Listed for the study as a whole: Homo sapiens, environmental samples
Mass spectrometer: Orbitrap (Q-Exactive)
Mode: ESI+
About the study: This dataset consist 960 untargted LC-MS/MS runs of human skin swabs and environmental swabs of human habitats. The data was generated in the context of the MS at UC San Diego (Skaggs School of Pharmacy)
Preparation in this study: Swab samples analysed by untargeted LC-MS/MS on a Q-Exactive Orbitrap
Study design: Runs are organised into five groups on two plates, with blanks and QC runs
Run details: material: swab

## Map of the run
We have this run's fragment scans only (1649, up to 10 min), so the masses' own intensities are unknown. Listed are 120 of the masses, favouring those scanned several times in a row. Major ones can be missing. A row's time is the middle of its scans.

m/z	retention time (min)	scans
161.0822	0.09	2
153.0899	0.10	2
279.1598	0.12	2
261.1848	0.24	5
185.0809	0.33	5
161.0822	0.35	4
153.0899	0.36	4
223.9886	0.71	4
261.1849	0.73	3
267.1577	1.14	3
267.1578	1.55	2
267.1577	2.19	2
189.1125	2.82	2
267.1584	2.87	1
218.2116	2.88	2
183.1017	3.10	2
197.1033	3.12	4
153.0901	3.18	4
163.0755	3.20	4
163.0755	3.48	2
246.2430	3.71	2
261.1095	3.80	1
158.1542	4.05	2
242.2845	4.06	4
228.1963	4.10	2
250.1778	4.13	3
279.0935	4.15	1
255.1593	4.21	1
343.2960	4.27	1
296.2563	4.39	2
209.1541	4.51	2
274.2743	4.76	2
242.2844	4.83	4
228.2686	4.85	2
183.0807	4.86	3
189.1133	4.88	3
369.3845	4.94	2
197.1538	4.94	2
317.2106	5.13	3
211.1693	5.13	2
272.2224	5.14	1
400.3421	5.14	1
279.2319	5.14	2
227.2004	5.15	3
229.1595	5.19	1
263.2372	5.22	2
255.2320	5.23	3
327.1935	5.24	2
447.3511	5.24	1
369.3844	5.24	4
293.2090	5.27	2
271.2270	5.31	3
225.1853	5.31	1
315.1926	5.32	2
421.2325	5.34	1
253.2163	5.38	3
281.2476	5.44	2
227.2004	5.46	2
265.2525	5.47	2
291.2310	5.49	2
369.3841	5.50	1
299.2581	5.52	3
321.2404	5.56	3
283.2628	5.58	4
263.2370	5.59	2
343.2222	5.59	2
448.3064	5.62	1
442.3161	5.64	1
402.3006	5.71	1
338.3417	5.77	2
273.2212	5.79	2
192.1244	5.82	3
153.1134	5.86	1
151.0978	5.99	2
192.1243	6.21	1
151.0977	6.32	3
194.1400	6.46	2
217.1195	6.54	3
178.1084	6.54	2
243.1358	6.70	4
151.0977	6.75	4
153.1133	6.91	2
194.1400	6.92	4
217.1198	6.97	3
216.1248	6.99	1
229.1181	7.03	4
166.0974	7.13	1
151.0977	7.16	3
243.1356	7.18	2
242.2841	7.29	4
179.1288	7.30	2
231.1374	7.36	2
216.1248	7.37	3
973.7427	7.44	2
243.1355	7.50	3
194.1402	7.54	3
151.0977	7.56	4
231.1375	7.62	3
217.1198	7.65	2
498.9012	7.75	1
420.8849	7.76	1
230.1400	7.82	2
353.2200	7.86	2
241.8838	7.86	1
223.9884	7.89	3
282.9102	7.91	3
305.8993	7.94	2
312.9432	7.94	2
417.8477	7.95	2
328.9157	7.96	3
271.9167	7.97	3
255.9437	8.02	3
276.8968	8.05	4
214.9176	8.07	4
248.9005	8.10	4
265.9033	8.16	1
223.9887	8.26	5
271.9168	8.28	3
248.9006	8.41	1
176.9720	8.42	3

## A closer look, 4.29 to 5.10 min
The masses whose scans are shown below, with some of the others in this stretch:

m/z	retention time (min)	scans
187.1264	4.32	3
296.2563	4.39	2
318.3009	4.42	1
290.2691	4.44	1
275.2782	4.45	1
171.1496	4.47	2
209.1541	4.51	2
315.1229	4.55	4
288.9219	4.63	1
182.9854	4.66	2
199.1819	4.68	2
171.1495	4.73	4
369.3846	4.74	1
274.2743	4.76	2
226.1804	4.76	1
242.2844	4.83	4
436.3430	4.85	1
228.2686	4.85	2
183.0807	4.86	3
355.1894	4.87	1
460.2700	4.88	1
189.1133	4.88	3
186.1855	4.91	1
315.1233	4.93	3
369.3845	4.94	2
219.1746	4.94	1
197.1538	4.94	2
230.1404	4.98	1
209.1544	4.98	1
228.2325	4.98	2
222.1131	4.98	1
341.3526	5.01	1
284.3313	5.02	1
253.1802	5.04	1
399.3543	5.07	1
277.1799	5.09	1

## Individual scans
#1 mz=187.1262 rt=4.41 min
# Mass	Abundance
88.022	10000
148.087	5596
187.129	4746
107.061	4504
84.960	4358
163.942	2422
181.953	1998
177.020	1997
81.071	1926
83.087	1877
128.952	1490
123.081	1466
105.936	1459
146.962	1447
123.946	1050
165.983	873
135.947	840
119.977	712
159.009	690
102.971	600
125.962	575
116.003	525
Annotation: Tentative composition C9H19N2S+. Some main peaks are unassigned, so the spectrum may be mixed.

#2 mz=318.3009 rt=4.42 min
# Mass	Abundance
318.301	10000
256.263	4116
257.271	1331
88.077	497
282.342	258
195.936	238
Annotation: Likely formula C18H39NO3 ([M+H]+, ion C18H40NO3+). Estimated probability 0.78.
Peak assignments:
- 88.077 C4H10NO+
- 256.263 C16H34NO+ loss of C2H6O2
- 318.301 C18H40NO3+ (precursor)

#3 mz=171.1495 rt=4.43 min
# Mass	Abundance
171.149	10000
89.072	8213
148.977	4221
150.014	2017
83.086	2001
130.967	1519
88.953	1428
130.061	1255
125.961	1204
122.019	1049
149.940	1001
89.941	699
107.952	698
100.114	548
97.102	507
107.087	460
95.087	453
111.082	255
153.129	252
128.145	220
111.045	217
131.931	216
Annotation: Likely formula C9H18N2O ([M+H]+, ion C9H19N2O+).

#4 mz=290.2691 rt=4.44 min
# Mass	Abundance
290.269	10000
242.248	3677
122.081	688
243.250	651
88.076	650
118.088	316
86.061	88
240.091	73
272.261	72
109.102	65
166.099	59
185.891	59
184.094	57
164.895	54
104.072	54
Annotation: Likely formula C16H35NO3 ([M+H]+, ion C16H36NO3+). Estimated probability 0.81.
Peak assignments:
- 88.076 C4H10NO+
- 122.081 C4H12NO3+
- 242.248 C15H32NO+ loss of CH4O2
- 290.269 C16H36NO3+ (precursor)
Chance of each structure for C16H35NO3 [M+H]+:
- N,N-bis(2-hydroxyethyl)dodecan-1-amine oxide, CCCCCCCCCCCC[N+]([O-])(CCO)CCO (0.46)
- something else (0.54)

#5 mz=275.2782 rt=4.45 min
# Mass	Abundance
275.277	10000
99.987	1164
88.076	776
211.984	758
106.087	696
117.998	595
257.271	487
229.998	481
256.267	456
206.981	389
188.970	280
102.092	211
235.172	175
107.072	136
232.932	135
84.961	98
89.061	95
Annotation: Formula: undetermined. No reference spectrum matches.

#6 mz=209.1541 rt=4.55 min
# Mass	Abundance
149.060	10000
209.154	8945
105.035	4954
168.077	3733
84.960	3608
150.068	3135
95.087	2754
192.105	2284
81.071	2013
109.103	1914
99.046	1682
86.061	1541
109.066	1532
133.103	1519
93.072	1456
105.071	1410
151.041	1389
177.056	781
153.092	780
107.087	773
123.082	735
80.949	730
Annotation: The ion is C13H21O2+. A better scan would help confirm this. Some main peaks are unassigned, so the spectrum may be mixed.

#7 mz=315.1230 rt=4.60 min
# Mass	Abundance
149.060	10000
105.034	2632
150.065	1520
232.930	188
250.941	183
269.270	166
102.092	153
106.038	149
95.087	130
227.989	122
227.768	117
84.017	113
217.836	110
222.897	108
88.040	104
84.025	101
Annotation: Tentative composition C18H19O5+. Possibly formed in the source. Estimated probability 0.80.
Peak assignments:
- 105.034 C7H5O+
- 149.060 C9H9O2+

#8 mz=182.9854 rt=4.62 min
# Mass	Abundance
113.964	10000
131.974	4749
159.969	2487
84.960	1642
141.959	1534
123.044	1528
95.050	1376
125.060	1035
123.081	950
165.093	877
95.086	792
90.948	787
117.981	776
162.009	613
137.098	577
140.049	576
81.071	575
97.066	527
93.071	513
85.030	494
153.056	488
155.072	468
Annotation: Reads as inorganic or metal-containing ion. Estimated probability 0.80.

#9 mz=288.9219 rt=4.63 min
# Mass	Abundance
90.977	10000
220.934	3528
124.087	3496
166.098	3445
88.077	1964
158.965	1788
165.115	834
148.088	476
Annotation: Reads as inorganic or metal-containing ion. Estimated probability 0.80.

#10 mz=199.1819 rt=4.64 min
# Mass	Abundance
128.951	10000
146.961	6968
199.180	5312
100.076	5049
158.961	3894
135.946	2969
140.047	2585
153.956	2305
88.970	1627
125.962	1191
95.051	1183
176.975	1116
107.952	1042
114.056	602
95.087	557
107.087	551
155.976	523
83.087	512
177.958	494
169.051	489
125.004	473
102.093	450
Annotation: Fragments with one fitting formula: 100.076 C5H10NO+, 95.087 C7H11+, 83.087 C6H11+. Formula: undetermined. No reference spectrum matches.

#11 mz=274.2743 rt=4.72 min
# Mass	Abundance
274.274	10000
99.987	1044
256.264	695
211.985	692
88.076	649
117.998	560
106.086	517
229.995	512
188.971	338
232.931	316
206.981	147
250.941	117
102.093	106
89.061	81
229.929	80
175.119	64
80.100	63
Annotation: The ion is C16H36NO2+.

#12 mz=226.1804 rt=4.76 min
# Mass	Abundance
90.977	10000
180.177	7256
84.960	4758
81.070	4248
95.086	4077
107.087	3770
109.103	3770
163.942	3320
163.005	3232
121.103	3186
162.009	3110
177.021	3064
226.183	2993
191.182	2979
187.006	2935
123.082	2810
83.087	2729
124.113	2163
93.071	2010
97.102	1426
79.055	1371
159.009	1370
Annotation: Tentative composition C13H24NO2+. Some main peaks are unassigned, so the spectrum may be mixed.

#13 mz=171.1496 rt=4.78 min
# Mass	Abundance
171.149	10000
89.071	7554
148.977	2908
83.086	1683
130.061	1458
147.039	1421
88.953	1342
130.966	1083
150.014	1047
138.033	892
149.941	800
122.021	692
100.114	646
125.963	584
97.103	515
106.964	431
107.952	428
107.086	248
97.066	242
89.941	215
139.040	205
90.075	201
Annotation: Likely formula C9H18N2O ([M+H]+, ion C9H19N2O+).

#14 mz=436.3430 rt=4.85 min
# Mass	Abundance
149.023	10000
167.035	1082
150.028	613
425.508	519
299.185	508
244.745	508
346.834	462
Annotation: Likely formula C26H42O4 ([M+NH4]+, ion C26H46NO4+). Estimated probability 0.83.
Peak assignments:
- 149.023 C8H5O3+
- 167.035 C8H7O4+
Chance of each structure for C26H42O4 [M+NH4]+:
- Dinonyl phthalate, CCCCCCCCCOC(=O)c1ccccc1C(=O)OCCCCCCCCC (0.10)
- dinonan-2-yl benzene-1,3-dicarboxylate, CCCCCCCC(C)OC(=O)c1cccc(C(=O)OC(C)CCCCCCC)c1 (0.03)
- Di(2,6-dimethyl-4-heptyl) phthalate, CC(C)CC(CC(C)C)OC(=O)c1ccccc1C(=O)OC(CC(C)C)CC(C)C (0.03)
- something else (0.84)

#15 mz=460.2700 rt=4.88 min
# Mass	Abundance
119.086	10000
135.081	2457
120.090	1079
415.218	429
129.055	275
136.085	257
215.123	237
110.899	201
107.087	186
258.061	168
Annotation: Tentative composition C26H38NO6+. A better scan would help confirm this. Estimated probability 0.86.
Peak assignments:
- 119.086 C9H11+
- 135.081 C9H11O+

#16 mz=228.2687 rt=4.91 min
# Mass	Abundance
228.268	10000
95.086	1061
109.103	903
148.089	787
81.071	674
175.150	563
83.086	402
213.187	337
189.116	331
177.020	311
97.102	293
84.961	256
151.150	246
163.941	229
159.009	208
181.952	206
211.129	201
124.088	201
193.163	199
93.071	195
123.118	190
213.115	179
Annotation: The ion is C15H34N+. A better scan would help confirm this.

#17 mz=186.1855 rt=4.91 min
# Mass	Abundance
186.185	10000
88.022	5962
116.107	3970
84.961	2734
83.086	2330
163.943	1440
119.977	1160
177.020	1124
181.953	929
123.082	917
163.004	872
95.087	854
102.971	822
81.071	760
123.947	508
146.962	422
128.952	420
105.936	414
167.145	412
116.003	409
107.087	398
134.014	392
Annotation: Tentative composition C11H24NO+.

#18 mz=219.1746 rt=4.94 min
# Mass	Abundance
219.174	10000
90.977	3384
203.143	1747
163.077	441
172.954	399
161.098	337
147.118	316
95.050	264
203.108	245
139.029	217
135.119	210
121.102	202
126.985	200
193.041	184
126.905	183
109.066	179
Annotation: Tentative composition C15H23O+.

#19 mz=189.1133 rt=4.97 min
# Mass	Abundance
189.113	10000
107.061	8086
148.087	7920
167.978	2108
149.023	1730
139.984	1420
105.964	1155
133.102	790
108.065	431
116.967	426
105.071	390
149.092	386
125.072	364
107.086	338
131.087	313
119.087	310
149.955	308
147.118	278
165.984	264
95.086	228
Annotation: Tentative composition C10H13N4+. The call may need more than this one scan. Estimated probability 0.84.
Peak assignments:
- 107.061 C6H7N2+ loss of C4H6N2
- 107.086 C8H11+ loss of C2H2N4
- 148.087 C8H10N3+ loss of C2H3N
- 189.113 C10H13N4+ (precursor)

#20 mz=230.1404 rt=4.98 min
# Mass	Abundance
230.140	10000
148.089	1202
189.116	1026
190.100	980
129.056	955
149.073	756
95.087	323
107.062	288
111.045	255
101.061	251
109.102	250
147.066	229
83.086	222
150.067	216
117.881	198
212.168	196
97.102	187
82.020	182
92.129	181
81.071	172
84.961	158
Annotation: Tentative composition C12H16N5+. The call may need more than this one scan.

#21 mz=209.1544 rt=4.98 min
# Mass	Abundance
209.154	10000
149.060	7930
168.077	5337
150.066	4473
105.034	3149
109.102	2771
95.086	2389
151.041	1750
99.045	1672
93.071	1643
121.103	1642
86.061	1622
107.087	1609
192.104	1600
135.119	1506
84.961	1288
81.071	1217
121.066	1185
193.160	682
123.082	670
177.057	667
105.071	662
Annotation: The ion is C13H21O2+. A better scan would help confirm this. Some main peaks are unassigned, so the spectrum may be mixed.

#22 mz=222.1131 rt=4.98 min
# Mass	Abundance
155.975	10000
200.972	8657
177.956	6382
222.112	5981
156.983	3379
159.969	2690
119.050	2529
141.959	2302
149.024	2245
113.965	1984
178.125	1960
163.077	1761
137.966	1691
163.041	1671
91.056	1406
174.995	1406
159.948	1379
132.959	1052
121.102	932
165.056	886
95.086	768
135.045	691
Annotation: Tentative composition C12H16NO3+. A better scan would help confirm this. Some main peaks are unassigned, so the spectrum may be mixed.

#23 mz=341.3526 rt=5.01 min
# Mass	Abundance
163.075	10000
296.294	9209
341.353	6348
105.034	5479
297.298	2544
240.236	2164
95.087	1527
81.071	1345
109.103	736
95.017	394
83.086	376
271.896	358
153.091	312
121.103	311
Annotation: Likely formula C21H44N2O ([M+H]+, ion C21H45N2O+).

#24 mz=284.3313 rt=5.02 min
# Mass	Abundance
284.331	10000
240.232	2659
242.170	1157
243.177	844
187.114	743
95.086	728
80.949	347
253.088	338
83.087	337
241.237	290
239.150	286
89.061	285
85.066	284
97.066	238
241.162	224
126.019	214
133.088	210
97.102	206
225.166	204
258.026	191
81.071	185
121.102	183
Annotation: Tentative composition C19H42N+. A better scan would help confirm this.

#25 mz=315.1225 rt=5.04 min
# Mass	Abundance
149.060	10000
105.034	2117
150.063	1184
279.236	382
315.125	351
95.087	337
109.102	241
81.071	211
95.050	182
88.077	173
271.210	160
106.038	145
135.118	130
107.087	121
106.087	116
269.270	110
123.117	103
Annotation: [M+H]+ of C18H18O5; probably Diethylene glycol dibenzoate, O=C(OCCOCCOC(=O)c1ccccc1)c1ccccc1 or a near isomer. Estimated probability 0.88.
Peak assignments:
- 105.034 C7H5O+
- 149.060 C9H9O2+
- 315.125 C18H19O5+ (precursor)
Chance of each structure for C18H18O5 [M+H]+:
- Diethylene glycol dibenzoate, O=C(OCCOCCOC(=O)c1ccccc1)c1ccccc1 (0.42)
- something else (0.58)

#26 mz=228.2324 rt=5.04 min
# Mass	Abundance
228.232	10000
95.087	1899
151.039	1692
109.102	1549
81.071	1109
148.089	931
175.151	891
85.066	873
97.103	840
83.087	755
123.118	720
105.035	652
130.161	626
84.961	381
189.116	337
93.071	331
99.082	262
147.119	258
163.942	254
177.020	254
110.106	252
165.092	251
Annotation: Tentative composition C14H30NO+.

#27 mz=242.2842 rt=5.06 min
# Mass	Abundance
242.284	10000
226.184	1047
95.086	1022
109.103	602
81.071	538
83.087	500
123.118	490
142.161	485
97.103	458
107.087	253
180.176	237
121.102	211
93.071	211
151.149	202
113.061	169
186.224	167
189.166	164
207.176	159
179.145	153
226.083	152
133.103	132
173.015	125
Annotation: Tentative composition C16H36N+.

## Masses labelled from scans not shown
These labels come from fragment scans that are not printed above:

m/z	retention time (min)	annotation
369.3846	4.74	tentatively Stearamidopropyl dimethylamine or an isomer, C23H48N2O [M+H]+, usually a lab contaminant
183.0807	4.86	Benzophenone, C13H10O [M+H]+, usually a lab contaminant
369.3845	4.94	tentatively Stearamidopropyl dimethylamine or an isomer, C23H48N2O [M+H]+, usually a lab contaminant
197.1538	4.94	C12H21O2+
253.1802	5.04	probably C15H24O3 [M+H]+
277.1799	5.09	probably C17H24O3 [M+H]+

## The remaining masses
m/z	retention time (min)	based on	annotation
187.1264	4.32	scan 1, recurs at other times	tentatively C9H19N2S+ (the spectrum may be mixed) (perhaps background, or a peak's tail)
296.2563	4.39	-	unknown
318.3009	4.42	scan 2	probably C18H39NO3 [M+H]+
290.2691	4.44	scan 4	probably C16H35NO3 [M+H]+
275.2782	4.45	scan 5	unknown
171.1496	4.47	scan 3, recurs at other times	probably C9H18N2O [M+H]+ (perhaps background, or a peak's tail)
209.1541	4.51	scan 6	probably C13H21O2+ (the spectrum may be mixed)
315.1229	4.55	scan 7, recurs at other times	tentatively C18H19O5+ (perhaps background, or a peak's tail)
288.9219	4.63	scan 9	probably an inorganic or metal-containing ion
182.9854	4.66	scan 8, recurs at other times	probably an inorganic or metal-containing ion (perhaps background, or a peak's tail)
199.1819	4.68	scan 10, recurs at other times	unknown (perhaps background, or a peak's tail)
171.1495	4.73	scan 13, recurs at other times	probably C9H18N2O [M+H]+ (perhaps background, or a peak's tail)
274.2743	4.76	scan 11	probably C16H36NO2+
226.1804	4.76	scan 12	tentatively C13H24NO2+ (the spectrum may be mixed)
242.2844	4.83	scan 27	tentatively C16H36N+
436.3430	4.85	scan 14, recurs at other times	probably C26H42O4 [M+NH4]+ (perhaps background, or a peak's tail)
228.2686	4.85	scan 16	probably C15H34N+
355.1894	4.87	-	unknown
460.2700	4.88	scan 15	tentatively C26H38NO6+
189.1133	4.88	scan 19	tentatively C10H13N4+
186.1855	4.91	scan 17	tentatively C11H24NO+
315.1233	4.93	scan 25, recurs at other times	likely Diethylene glycol dibenzoate or an isomer, C18H18O5 [M+H]+, usually a lab contaminant (perhaps background, or a peak's tail)
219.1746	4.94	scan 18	tentatively C15H23O+
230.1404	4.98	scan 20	tentatively C12H16N5+
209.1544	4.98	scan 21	probably C13H21O2+ (the spectrum may be mixed)
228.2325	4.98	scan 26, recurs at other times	tentatively C14H30NO+ (perhaps background, or a peak's tail)
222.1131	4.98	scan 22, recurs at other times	tentatively C12H16NO3+ (the spectrum may be mixed) (perhaps background, or a peak's tail)
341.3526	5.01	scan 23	probably C21H44N2O [M+H]+
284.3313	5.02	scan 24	tentatively C19H42N+
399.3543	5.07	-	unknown